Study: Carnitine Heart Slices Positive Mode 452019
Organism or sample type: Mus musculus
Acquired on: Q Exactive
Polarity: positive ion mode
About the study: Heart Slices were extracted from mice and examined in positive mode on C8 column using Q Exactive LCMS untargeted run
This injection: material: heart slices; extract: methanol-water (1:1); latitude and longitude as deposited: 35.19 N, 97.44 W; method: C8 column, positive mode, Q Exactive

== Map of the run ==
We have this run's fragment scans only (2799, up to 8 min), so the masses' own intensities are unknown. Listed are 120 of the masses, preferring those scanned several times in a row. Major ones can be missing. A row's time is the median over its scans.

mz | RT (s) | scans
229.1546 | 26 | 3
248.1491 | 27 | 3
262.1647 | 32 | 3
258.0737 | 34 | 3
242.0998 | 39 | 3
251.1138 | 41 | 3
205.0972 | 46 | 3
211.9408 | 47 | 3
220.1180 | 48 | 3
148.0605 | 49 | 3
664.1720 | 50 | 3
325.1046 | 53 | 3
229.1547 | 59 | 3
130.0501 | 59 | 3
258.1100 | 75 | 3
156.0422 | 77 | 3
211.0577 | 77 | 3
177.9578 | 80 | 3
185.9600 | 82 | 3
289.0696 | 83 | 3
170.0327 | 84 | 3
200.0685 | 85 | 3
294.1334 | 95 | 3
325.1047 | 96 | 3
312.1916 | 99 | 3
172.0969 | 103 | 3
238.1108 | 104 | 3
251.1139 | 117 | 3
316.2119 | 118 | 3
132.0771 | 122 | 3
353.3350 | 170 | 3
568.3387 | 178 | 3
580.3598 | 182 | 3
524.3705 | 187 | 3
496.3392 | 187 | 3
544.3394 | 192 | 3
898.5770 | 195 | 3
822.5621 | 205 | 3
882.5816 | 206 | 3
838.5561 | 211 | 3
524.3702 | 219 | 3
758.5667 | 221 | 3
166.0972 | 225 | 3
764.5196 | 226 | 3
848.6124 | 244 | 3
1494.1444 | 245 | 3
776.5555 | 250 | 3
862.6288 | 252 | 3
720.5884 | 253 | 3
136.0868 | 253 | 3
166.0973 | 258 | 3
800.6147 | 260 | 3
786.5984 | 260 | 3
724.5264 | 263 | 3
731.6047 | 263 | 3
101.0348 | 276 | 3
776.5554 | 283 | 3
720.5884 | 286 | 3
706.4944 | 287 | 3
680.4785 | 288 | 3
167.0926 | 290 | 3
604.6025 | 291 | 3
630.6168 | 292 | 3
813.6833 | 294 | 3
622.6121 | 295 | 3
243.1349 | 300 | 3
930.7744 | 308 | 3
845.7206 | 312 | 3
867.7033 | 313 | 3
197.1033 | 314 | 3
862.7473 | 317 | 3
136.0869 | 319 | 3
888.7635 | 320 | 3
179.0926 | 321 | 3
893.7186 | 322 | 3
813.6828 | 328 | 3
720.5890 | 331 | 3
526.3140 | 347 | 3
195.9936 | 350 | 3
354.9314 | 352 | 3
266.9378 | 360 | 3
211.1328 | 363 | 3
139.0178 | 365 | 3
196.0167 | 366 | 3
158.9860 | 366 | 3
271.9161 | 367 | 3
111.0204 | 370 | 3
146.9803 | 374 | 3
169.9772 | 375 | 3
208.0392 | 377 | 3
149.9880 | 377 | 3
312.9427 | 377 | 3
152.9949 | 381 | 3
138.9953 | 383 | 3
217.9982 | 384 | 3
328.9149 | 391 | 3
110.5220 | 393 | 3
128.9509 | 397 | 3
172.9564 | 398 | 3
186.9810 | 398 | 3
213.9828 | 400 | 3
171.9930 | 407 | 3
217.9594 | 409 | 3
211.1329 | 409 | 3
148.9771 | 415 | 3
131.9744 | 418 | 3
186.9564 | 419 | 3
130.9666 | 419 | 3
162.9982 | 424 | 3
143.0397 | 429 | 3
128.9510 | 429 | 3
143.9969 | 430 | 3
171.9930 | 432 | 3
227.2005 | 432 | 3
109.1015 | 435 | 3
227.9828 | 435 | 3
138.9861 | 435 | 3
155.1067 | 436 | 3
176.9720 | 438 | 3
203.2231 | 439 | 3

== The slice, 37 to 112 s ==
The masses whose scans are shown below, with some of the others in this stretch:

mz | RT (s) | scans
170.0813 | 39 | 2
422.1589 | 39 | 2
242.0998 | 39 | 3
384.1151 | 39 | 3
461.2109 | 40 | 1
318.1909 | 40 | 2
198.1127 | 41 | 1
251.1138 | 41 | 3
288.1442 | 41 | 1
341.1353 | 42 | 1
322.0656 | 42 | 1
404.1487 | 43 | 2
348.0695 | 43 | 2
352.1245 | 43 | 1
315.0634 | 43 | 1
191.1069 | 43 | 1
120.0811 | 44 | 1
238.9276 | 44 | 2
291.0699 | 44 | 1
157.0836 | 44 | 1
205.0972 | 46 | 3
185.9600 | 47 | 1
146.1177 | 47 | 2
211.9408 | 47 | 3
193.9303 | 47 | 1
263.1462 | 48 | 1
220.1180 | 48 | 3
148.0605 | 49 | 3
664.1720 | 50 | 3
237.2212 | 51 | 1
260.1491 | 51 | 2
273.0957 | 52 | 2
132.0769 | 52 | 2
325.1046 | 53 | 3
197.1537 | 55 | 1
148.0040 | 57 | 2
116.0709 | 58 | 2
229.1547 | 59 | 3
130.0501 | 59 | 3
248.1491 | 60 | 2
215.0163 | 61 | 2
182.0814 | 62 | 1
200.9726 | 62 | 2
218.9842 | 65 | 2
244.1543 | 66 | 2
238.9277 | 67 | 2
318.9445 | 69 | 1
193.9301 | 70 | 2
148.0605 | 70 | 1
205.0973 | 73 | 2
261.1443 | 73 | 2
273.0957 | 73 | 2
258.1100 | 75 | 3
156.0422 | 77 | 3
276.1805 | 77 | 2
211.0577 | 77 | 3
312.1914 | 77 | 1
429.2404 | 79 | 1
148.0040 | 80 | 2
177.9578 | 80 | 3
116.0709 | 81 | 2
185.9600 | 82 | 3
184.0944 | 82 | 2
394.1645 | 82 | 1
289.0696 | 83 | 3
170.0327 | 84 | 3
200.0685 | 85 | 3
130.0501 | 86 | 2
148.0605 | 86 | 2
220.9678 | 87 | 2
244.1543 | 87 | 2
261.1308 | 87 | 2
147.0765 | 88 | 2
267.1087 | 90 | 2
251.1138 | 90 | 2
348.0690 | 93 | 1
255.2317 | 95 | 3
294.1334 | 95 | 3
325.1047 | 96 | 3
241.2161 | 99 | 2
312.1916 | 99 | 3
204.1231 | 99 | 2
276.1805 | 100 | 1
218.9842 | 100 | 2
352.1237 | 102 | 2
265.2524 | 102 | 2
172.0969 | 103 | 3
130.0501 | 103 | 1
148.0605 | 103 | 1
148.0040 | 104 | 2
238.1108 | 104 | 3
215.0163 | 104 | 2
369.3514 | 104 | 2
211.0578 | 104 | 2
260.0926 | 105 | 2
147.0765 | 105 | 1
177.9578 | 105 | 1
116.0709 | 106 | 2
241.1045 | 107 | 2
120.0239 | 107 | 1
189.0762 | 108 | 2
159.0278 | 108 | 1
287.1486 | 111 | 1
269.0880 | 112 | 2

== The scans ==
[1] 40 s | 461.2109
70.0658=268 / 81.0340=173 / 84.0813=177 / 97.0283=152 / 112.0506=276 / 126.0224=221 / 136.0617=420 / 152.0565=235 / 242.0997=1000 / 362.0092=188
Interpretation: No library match. Candidate ion formulas, none certain: C19H30N6NaO6+ 0.66. Top candidate: [M+Na]+ of C19H30N6O6. Under C19H30N6NaO6+: assigned product ions: 242.0997 C9H17NNaO5+, 112.0506 C4H6N3O+, 97.0283 C5H5O2+, 84.0813 C5H10N+, 81.0340 C5H5O+, 70.0658 C4H8N+.

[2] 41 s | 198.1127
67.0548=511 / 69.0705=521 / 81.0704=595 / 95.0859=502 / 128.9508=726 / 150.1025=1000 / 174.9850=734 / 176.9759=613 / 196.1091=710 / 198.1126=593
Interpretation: Ion formula probably C10H16NO3+. Confidence 0.71.
Peak assignments: 198.1126 precursor; 95.0859 C7H11+; 81.0704 C6H9+; 69.0705 C5H9+; 67.0548 C5H7+

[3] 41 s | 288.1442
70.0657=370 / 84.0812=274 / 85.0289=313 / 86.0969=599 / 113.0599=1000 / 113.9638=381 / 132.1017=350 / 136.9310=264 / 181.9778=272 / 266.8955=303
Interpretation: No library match. Formula: undetermined. Small ions: 113.0599 C6H9O2+, 86.0969 C5H12N+, 85.0289 C4H5O2+, 84.0812 C5H10N+, 70.0657 C4H8N+. Possible markers: 86.0969 (leucine or isoleucine immonium), 84.0812 (lysine or pipecolate immonium), 70.0657 (proline immonium).

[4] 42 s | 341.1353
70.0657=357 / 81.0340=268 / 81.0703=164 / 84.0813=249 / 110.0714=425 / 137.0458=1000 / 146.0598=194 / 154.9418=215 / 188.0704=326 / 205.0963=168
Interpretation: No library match. Candidate ion formulas, none certain: C16H17N6O3+ 0.27. Small ions: 110.0714 C5H8N3+, 84.0813 C5H10N+, 81.0703 C6H9+, 81.0340 C5H5O+, 70.0657 C4H8N+. Possible markers: 110.0714 (histidine immonium), 84.0813 (lysine or pipecolate immonium), 70.0657 (proline immonium).

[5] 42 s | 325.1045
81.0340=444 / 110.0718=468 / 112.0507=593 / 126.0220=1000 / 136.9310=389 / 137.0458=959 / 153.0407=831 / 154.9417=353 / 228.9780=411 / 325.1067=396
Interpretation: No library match. Formula: undetermined. Small ions: 112.0507 C4H6N3O+, 81.0340 C5H5O+.

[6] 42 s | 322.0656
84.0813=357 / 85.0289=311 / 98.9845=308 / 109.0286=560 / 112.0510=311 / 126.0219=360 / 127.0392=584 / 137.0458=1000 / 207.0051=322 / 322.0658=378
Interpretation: Likely formula C9H18NO8P ([M+Na]+, ion C9H18NNaO8P+). A better scan would help confirm this. Confidence 0.74.
Chance of each structure for C9H18NO8P [M+Na]+: Phosphopantothenic acid, CC(C)(COP(=O)(O)O)C(O)C(=O)NCCC(=O)O: 0.30; O=C(O)C1CCCN1CC(O)C(O)COP(=O)(O)O: 0.04; CC(C)(CO)C(O)C(=O)NCCC(=O)OP(=O)(O)O: 0.03; not listed: 0.63
Peak assignments: 322.0658 precursor; 207.0051 C6H8O6P+; 137.0458 C4H9O5+; 127.0392 C6H7O3+; 109.0286 C6H5O2+; 85.0289 C4H5O2+; 84.0813 C5H10N+

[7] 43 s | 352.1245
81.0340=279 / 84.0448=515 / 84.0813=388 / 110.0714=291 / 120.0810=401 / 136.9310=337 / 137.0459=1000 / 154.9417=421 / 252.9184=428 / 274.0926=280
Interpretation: Composition C13H22NO10+; not identified further. A better scan would help confirm this.

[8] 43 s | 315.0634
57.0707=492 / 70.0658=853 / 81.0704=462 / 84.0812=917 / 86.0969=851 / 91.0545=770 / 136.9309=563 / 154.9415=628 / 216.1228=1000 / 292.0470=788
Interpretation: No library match. Formula: undetermined. Small ions: 91.0545 C7H7+, 86.0969 C5H12N+, 84.0812 C5H10N+, 81.0704 C6H9+, 70.0658 C4H8N+, 57.0707 C4H9+. Possible markers: 91.0545 (benzyl or tropylium), 86.0969 (leucine or isoleucine immonium), 84.0812 (lysine or pipecolate immonium).

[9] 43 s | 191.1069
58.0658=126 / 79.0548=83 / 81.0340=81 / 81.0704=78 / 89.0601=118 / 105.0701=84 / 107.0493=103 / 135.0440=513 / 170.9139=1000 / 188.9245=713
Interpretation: Likely formula C12H14O2 ([M+H]+, ion C12H15O2+). Much of the strong signal is not assigned to this ion.

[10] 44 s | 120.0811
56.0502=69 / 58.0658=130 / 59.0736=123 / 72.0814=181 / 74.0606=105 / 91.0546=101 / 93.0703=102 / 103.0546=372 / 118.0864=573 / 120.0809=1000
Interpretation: Composition C8H10N+; not identified further.

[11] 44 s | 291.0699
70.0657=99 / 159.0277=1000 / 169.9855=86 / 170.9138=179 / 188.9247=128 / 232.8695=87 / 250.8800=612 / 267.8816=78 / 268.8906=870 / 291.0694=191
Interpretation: Likely Inosine, O=c1nc[nH]c2c1ncn2C1OC(CO)C(O)C1O (C10H12N4O5, [M+Na]+). Much of the strong signal is not assigned to this ion.

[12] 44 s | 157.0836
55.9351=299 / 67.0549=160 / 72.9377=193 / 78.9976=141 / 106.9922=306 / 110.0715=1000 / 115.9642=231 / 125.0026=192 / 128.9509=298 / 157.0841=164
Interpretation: Ion formula probably C6H14NaO3+. This spectrum alone may not be enough to confirm it. Much of the strong signal is not assigned to this ion.

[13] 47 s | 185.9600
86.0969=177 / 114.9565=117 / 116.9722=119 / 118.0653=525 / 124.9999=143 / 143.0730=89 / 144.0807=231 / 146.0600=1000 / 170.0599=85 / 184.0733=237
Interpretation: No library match. Formula: undetermined.

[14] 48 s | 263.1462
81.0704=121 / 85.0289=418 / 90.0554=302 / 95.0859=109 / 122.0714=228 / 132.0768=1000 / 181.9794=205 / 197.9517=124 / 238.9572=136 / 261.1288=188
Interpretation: [2M+H]+ of C4H9N3O2; best candidate, uncertain: Creatine, CN(CC(=O)O)C(=N)N. This ion alone may not settle the call. Confidence 0.64.
Peak assignments: 132.0768 C4H10N3O2+; 122.0714 C6H8N3+; 90.0554 C3H8NO2+; 85.0289 C4H5O2+

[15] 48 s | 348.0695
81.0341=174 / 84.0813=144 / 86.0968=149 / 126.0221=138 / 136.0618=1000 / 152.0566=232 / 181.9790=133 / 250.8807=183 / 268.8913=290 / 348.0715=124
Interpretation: [M+H]+ of C10H14N5O7P; probably 3'-AMP, Nc1ncnc2c1ncn2C1OC(CO)C(OP(=O)(O)O)C1O or a near isomer. Confidence 0.82.
Peak assignments: 348.0715 precursor; 86.0968 C5H12N+; 84.0813 C5H10N+; 81.0341 C5H5O+

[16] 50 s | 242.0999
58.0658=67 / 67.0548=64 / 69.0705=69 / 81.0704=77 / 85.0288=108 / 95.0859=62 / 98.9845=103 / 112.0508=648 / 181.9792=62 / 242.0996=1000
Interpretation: Ion formula probably C9H17NNaO5+. A better scan would help confirm this. Confidence 0.68.
Chance of each structure for C9H17NO5 [M+Na]+: pantothenic acid, CC(C)(CO)C(O)C(=O)NCCC(=O)O: 0.15; not listed: 0.85
Peak assignments: 242.0996 precursor; 95.0859 C7H11+; 85.0288 C4H5O2+; 81.0704 C6H9+; 69.0705 C5H9+; 67.0548 C5H7+; 58.0658 C3H8N+

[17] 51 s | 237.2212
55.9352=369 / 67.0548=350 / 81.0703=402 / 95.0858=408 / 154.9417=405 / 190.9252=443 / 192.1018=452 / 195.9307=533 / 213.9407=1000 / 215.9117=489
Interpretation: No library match. Formula: undetermined. Small ions: 95.0858 C7H11+, 81.0703 C6H9+, 67.0548 C5H7+.

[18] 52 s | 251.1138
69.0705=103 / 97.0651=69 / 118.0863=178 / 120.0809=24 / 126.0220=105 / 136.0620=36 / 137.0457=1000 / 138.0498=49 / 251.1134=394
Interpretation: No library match. Candidate ion formulas, none certain: C11H15N4O3+ 0.67. Under C11H15N4O3+: assigned product ions: 137.0457 C5H5N4O+, 118.0863 C5H12NO2+, 97.0651 C6H9O+, 69.0705 C5H9+.

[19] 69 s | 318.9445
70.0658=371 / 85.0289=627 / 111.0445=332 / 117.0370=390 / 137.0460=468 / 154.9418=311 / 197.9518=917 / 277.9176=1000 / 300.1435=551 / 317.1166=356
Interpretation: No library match. Formula: undetermined. Small ions: 111.0445 C6H7O2+, 85.0289 C4H5O2+, 70.0658 C4H8N+. Possible markers: 70.0658 (proline immonium).

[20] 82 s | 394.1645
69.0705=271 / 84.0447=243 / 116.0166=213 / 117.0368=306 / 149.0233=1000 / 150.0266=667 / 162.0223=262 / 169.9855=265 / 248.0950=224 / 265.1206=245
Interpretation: Ion formula probably C15H28N3O7S+. Confidence 0.69. Class: Carboxylic acids and derivatives.
Chance of each structure for C15H27N3O7S [M+H]+: NC(CCC(=O)NC(CSCCCCCO)C(=O)NCC(=O)O)C(=O)O: 0.08; CC(C)(CCO)SCC(NC(=O)CCC(N)C(=O)O)C(=O)NCC(=O)O: 0.03; not listed: 0.89
Peak assignments: 248.0950 C10H18NO4S+; 162.0223 C5H8NO3S+; 149.0233 C8H5O3+; 117.0368 C5H9OS+; 116.0166 C4H6NOS+; 84.0447 C4H6NO+; 69.0705 C5H9+

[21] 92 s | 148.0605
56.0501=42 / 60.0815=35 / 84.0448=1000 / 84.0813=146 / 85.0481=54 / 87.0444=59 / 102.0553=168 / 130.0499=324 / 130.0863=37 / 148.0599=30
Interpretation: glutamic acid, C5H9NO4, [M+H]+, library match (level 2). SMILES NC(CCC(=O)O)C(=O)O.
Peak assignments: 148.0599 precursor; 130.0499 C5H8NO3+ (loss of H2O); 102.0553 C4H8NO2+ (loss of CH2O2); 84.0448 C4H6NO+ (loss of CH2O2 + H2O); 56.0501 C3H6N+ (loss of C2H4O4)

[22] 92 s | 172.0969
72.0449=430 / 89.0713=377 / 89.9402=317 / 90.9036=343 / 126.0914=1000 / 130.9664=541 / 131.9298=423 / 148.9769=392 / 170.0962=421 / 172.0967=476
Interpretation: Ion formula probably C8H14NO3+. Much of the strong signal is not assigned to this ion.

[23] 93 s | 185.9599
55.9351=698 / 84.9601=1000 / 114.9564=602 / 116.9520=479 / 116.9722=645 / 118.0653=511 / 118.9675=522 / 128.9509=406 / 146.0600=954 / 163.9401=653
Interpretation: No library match. Formula: undetermined.

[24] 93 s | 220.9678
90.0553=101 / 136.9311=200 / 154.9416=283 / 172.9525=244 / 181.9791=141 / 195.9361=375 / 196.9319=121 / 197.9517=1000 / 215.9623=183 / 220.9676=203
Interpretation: Likely iron adduct ion: FeC4H9N2O3S+. Confidence 0.81.

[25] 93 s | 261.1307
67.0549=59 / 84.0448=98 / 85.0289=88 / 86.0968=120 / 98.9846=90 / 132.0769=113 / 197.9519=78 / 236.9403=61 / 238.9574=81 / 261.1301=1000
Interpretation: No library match. Formula: undetermined. Small ions: 86.0968 C5H12N+, 84.0448 C4H6NO+, 67.0549 C5H7+. Possible markers: 86.0968 (leucine or isoleucine immonium), 84.0448 (glutamate or glutamine fragment).

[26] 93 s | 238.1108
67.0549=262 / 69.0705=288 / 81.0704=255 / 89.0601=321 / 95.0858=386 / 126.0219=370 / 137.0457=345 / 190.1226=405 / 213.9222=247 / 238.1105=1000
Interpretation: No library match. Formula: undetermined. Small ions: 95.0858 C7H11+, 89.0601 C4H9O2+, 81.0704 C6H9+, 69.0705 C5H9+, 67.0549 C5H7+. Possible markers: 89.0601 (polyethylene glycol unit).

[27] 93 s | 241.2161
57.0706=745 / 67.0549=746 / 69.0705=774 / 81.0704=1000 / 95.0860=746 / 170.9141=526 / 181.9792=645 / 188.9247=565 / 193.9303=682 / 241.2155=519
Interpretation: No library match. Formula: undetermined. Small ions: 95.0860 C7H11+, 81.0704 C6H9+, 69.0705 C5H9+, 67.0549 C5H7+, 57.0706 C4H9+.

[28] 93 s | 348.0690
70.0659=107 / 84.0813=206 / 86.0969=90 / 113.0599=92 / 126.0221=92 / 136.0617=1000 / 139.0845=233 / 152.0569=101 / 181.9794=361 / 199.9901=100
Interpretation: [M+H]+ of C10H14N5O7P; best candidate, uncertain: adenosine 5'-monophosphate, Nc1ncnc2c1ncn2C1OC(COP(=O)(O)O)C(O)C1O. A better scan would help confirm this. Confidence 0.58.
Chance of each structure for C10H14N5O7P [M+H]+: adenosine 5'-monophosphate, Nc1ncnc2c1ncn2C1OC(COP(=O)(O)O)C(O)C1O: 0.58; 2'-Adenylic acid, Nc1ncnc2c1ncn2C1OC(CO)C(O)C1OP(=O)(O)O: 0.05; 3'-AMP, Nc1ncnc2c1ncn2C1OC(CO)C(OP(=O)(O)O)C1O: 0.05; not listed: 0.32
Peak assignments: 152.0569 C5H6N5O+; 113.0599 C6H9O2+; 86.0969 C5H12N+; 84.0813 C5H10N+; 70.0659 C4H8N+

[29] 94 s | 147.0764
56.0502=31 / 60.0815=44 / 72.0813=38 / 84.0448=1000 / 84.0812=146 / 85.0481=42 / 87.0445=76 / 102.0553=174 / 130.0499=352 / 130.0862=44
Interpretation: Level 2: Glutamine | C5H10N2O3 | [M+H]+ | N=C(O)CCC(N)C(=O)O.
Peak assignments: 130.0499 C5H8NO3+ (loss of NH3); 102.0553 C4H8NO2+ (loss of CH3NO); 84.0448 C4H6NO+ (loss of CH5NO2); 56.0502 C3H6N+ (loss of C2H5NO3)

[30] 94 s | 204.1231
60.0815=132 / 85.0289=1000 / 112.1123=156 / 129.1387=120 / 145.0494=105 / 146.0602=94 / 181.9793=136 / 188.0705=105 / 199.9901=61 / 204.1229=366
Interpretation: Ion formula probably C9H18NO4+. Confidence 0.87.
Peak assignments: 204.1229 precursor; 145.0494 C6H9O4+ (loss of C3H9N); 112.1123 C7H14N+ (loss of C2H4O4); 85.0289 C4H5O2+; 60.0815 C3H10N+

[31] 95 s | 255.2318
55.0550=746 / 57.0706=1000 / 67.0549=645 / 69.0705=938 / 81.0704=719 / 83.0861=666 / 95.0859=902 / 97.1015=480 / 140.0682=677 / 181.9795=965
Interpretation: Composition C16H31O2+; not identified further. Confidence 1.00.
Peak assignments: 97.1015 C7H13+; 95.0859 C7H11+; 83.0861 C6H11+; 81.0704 C6H9+; 69.0705 C5H9+; 67.0549 C5H7+; 57.0706 C4H9+; 55.0550 C4H7+

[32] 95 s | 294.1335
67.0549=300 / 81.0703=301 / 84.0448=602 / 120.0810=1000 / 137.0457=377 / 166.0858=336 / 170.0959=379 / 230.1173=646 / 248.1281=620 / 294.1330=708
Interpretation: Ion formula probably C15H20NO5+. Confidence 0.69.
Chance of each structure for C15H19NO5 [M+H]+: 6-[(1-carboxy-2-phenylethyl)amino]-6-oxohexanoic acid, O=C(O)CCCCC(=O)NC(Cc1ccccc1)C(=O)O (in silico): 0.09; not listed: 0.91
Peak assignments: 294.1330 precursor; 248.1281 C14H18NO3+ (loss of CH2O2); 230.1173 C14H16NO2+ (loss of CH2O2 + H2O); 166.0858 C9H12NO2+; 137.0457 C4H9O5+; 120.0810 C8H10N+; 84.0448 C4H6NO+; 81.0703 C6H9+; 67.0549 C5H7+

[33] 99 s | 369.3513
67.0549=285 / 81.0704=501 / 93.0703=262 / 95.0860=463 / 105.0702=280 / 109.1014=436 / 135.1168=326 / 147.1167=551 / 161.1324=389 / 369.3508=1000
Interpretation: Precursor ion composition C27H45+; no structure assigned.
Peak assignments: 369.3508 precursor; 161.1324 C12H17+; 147.1167 C11H15+; 135.1168 C10H15+; 109.1014 C8H13+; 105.0702 C8H9+; 95.0860 C7H11+; 93.0703 C7H9+; 81.0704 C6H9+; 67.0549 C5H7+

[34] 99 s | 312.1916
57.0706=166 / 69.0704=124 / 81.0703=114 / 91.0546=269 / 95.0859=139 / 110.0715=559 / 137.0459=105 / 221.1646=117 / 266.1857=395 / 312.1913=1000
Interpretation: Likely formula C15H25N3O4 ([M+H]+, ion C15H26N3O4+). Confidence 0.82.
Chance of each structure for C15H25N3O4 [M+H]+: O=C(CCCCCCCCO)NC(Cc1cnc[nH]1)C(=O)O (in silico): 0.07; CCCCCCCC(O)C(=O)NC(Cc1cnc[nH]1)C(=O)O (in silico): 0.06; not listed: 0.87
Peak assignments: 312.1913 precursor; 266.1857 C14H24N3O2+ (loss of CH2O2); 221.1646 C13H21N2O+ (loss of C2H5NO3); 110.0715 C5H8N3+; 95.0859 C7H11+; 91.0546 C7H7+; 81.0703 C6H9+; 69.0704 C5H9+; 57.0706 C4H9+

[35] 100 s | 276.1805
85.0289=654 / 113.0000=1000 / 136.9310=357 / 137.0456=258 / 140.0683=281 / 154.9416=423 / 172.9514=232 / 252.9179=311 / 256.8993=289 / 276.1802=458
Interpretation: Lipid: CAR 6:0;O (C13H25NO5, [M+H]+).
Peak assignments: 276.1802 precursor; 137.0456 C4H9O5+; 85.0289 C4H5O2+

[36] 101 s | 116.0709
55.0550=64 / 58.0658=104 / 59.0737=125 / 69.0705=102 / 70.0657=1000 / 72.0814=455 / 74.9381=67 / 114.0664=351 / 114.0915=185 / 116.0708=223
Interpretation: Composition C5H10NO2+; not identified further. May be an in-source fragment. Confidence 0.99.
Peak assignments: 116.0708 precursor; 72.0814 C4H10N+ (loss of CO2); 70.0657 C4H8N+ (loss of CH2O2); 58.0658 C3H8N+ (loss of C2H2O2); 55.0550 C4H7+ (loss of CH3NO2)

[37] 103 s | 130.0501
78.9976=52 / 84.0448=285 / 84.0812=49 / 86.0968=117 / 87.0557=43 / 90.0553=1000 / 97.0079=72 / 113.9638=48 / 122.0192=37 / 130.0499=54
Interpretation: Composition C5H8NO3+; not identified further. Confidence 0.94.
Chance of each structure for C5H7NO3 [M+H]+: Pyroglutamic acid, O=C1CCC(C(=O)O)N1: 0.13; not listed: 0.87
Peak assignments: 130.0499 precursor; 84.0448 C4H6NO+ (loss of CH2O2)

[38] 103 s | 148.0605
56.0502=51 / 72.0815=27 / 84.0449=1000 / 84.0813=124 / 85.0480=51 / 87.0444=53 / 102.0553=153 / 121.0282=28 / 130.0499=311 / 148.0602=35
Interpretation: [M+H]+, C5H9NO4, NC(CCC(=O)O)C(=O)O, glutamic acid [level 2].
Peak assignments: 148.0602 precursor; 130.0499 C5H8NO3+ (loss of H2O); 102.0553 C4H8NO2+ (loss of CH2O2); 84.0449 C4H6NO+ (loss of CH2O2 + H2O); 56.0502 C3H6N+ (loss of C2H4O4)

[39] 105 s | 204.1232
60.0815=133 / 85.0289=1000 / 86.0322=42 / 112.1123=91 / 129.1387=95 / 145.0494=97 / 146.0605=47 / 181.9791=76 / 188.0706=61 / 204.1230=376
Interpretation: Tentative: Acetylcarnitine (C9H18NO4, [M]+), [N+](C)(C)(C)CC(CC(=O)O)OC(C)=O, or a close isomer.
Peak assignments: 204.1230 precursor; 145.0494 C6H9O4+ (loss of C3H9N); 85.0289 C4H5O2+; 60.0815 C3H10N+

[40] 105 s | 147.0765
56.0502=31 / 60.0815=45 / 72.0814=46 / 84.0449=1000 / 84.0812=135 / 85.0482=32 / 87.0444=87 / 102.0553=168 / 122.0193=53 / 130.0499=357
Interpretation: Putatively Glutamine (C5H10N2O3, [M+H]+): N=C(O)CCC(N)C(=O)O.
Peak assignments: 130.0499 C5H8NO3+ (loss of NH3); 102.0553 C4H8NO2+ (loss of CH3NO); 84.0449 C4H6NO+ (loss of CH5NO2); 56.0502 C3H6N+ (loss of C2H5NO3)

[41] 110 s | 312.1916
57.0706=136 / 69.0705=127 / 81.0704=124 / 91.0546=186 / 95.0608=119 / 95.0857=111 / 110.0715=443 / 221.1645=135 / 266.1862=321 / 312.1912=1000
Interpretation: Likely formula C15H25N3O4 ([M+H]+, ion C15H26N3O4+). Confidence 0.82.
Chance of each structure for C15H25N3O4 [M+H]+: O=C(CCCCCCCCO)NC(Cc1cnc[nH]1)C(=O)O (in silico): 0.07; CCCCCCCC(O)C(=O)NC(Cc1cnc[nH]1)C(=O)O (in silico): 0.06; not listed: 0.87
Peak assignments: 312.1912 precursor; 266.1862 C14H24N3O2+ (loss of CH2O2); 221.1645 C13H21N2O+ (loss of C2H5NO3); 110.0715 C5H8N3+; 95.0857 C7H11+; 95.0608 C5H7N2+; 91.0546 C7H7+; 81.0704 C6H9+; 69.0705 C5H9+; 57.0706 C4H9+

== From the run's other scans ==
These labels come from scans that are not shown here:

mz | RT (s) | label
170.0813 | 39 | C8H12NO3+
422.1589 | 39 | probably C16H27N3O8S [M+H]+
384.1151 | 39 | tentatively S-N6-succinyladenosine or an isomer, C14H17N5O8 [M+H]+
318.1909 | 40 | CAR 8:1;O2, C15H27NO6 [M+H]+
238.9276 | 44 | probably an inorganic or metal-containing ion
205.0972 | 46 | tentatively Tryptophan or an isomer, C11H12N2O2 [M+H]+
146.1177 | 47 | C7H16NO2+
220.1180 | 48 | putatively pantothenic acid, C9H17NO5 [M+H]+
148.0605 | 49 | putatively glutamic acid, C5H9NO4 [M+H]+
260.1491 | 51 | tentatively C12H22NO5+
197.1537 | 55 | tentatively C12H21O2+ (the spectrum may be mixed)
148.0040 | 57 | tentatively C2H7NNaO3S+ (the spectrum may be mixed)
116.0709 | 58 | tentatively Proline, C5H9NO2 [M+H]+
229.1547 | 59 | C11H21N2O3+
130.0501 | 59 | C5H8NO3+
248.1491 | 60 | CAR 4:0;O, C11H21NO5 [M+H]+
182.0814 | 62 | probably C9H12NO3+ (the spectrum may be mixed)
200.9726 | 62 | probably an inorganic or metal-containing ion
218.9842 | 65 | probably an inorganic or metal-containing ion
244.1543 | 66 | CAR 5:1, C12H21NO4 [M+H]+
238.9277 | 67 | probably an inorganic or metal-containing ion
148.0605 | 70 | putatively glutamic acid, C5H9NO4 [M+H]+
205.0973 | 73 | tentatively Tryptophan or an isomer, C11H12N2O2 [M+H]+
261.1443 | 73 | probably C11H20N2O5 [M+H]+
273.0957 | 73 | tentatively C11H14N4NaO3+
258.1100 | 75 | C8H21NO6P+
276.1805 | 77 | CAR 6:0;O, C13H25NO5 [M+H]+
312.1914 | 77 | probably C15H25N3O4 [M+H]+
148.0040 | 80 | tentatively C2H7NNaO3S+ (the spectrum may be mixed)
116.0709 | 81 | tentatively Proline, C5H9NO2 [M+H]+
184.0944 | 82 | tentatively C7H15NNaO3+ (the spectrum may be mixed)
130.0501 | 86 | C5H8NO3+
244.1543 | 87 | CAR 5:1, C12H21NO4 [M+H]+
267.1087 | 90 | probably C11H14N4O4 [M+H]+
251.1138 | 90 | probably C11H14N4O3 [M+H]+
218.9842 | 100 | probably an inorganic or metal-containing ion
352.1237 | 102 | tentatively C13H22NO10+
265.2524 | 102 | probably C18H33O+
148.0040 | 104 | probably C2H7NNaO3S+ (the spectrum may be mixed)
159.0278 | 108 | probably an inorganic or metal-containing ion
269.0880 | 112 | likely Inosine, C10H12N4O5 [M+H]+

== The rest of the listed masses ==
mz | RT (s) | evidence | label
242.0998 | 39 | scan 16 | tentatively C9H17NNaO5+
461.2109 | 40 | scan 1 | unknown
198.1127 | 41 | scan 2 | tentatively C10H16NO3+
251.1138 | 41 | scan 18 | unknown
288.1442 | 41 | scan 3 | unknown
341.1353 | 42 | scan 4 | unknown
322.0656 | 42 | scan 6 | probably C9H18NO8P [M+Na]+
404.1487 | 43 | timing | probably [M+H-H2O]+ of the molecule that gives 422.1589 (C16H27N3O8S)
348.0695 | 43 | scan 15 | likely 3'-AMP or an isomer, C10H14N5O7P [M+H]+
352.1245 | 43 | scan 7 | probably C13H22NO10+
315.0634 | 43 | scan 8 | unknown
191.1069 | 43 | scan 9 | probably C12H14O2 [M+H]+ (the spectrum may be mixed)
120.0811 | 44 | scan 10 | probably C8H10N+
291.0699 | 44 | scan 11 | likely Inosine, C10H12N4O5 [M+Na]+ (the spectrum may be mixed)
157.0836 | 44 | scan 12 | tentatively C6H14NaO3+ (the spectrum may be mixed)
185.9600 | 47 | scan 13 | unknown
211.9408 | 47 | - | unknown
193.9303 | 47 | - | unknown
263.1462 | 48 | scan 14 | tentatively Creatine, C4H9N3O2 [2M+H]+
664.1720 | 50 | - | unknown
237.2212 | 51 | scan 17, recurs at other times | unknown (perhaps background, or a peak's tail)
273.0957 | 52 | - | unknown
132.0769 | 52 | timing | probably [M+H]+ of the molecule that gives 263.1462 (tentatively Creatine)
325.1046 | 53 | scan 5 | unknown
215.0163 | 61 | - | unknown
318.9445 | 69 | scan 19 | unknown
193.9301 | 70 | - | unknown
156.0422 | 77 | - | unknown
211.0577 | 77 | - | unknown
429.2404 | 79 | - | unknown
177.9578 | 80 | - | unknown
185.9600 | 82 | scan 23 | unknown
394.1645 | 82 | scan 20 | tentatively C15H28N3O7S+
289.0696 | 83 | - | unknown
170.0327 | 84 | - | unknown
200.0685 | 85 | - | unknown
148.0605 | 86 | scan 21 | putatively glutamic acid, C5H9NO4 [M+H]+
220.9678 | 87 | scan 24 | probably an iron adduct ion
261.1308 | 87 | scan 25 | unknown
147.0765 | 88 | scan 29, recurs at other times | putatively Glutamine, C5H10N2O3 [M+H]+ (perhaps background, or a peak's tail)
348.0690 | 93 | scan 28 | tentatively adenosine 5'-monophosphate, C10H14N5O7P [M+H]+
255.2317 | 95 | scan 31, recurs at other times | C16H31O2+ (perhaps background, or a peak's tail)
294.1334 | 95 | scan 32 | tentatively C15H20NO5+
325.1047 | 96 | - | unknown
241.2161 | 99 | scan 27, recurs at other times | unknown (perhaps background, or a peak's tail)
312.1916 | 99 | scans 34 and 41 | probably C15H25N3O4 [M+H]+
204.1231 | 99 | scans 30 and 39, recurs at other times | tentatively Acetylcarnitine or an isomer, C9H18NO4 [M]+ (perhaps background, or a peak's tail)
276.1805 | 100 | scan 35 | CAR 6:0;O, C13H25NO5 [M+H]+
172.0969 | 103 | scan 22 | tentatively C8H14NO3+ (the spectrum may be mixed)
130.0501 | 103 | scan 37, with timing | probably [M+H-H2O]+ of the molecule that gives 148.0605 (putatively glutamic acid)
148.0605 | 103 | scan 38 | putatively glutamic acid, C5H9NO4 [M+H]+
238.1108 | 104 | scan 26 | unknown
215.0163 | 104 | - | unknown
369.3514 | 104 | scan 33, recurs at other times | C27H45+ (perhaps background, or a peak's tail)
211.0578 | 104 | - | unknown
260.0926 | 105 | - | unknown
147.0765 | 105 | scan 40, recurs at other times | putatively Glutamine, C5H10N2O3 [M+H]+ (perhaps background, or a peak's tail)
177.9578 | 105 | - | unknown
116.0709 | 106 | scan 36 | C5H10NO2+
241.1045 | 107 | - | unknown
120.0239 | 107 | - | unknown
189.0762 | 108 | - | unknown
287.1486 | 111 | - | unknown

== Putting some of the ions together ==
- At 39 s, 2 masses probably come from one molecule, C16H27N3O8S: 422.1589 [M+H]+ and 404.1487 [M+H-H2O]+.
- At 48 s, 2 masses probably come from one molecule, tentatively Creatine (C4H9N3O2): 263.1462 [2M+H]+ and 132.0769 [M+H]+.
- At 103 s, 2 masses probably come from one molecule, putatively glutamic acid (C5H9NO4): 148.0605 [M+H]+ and 130.0501 [M+H-H2O]+.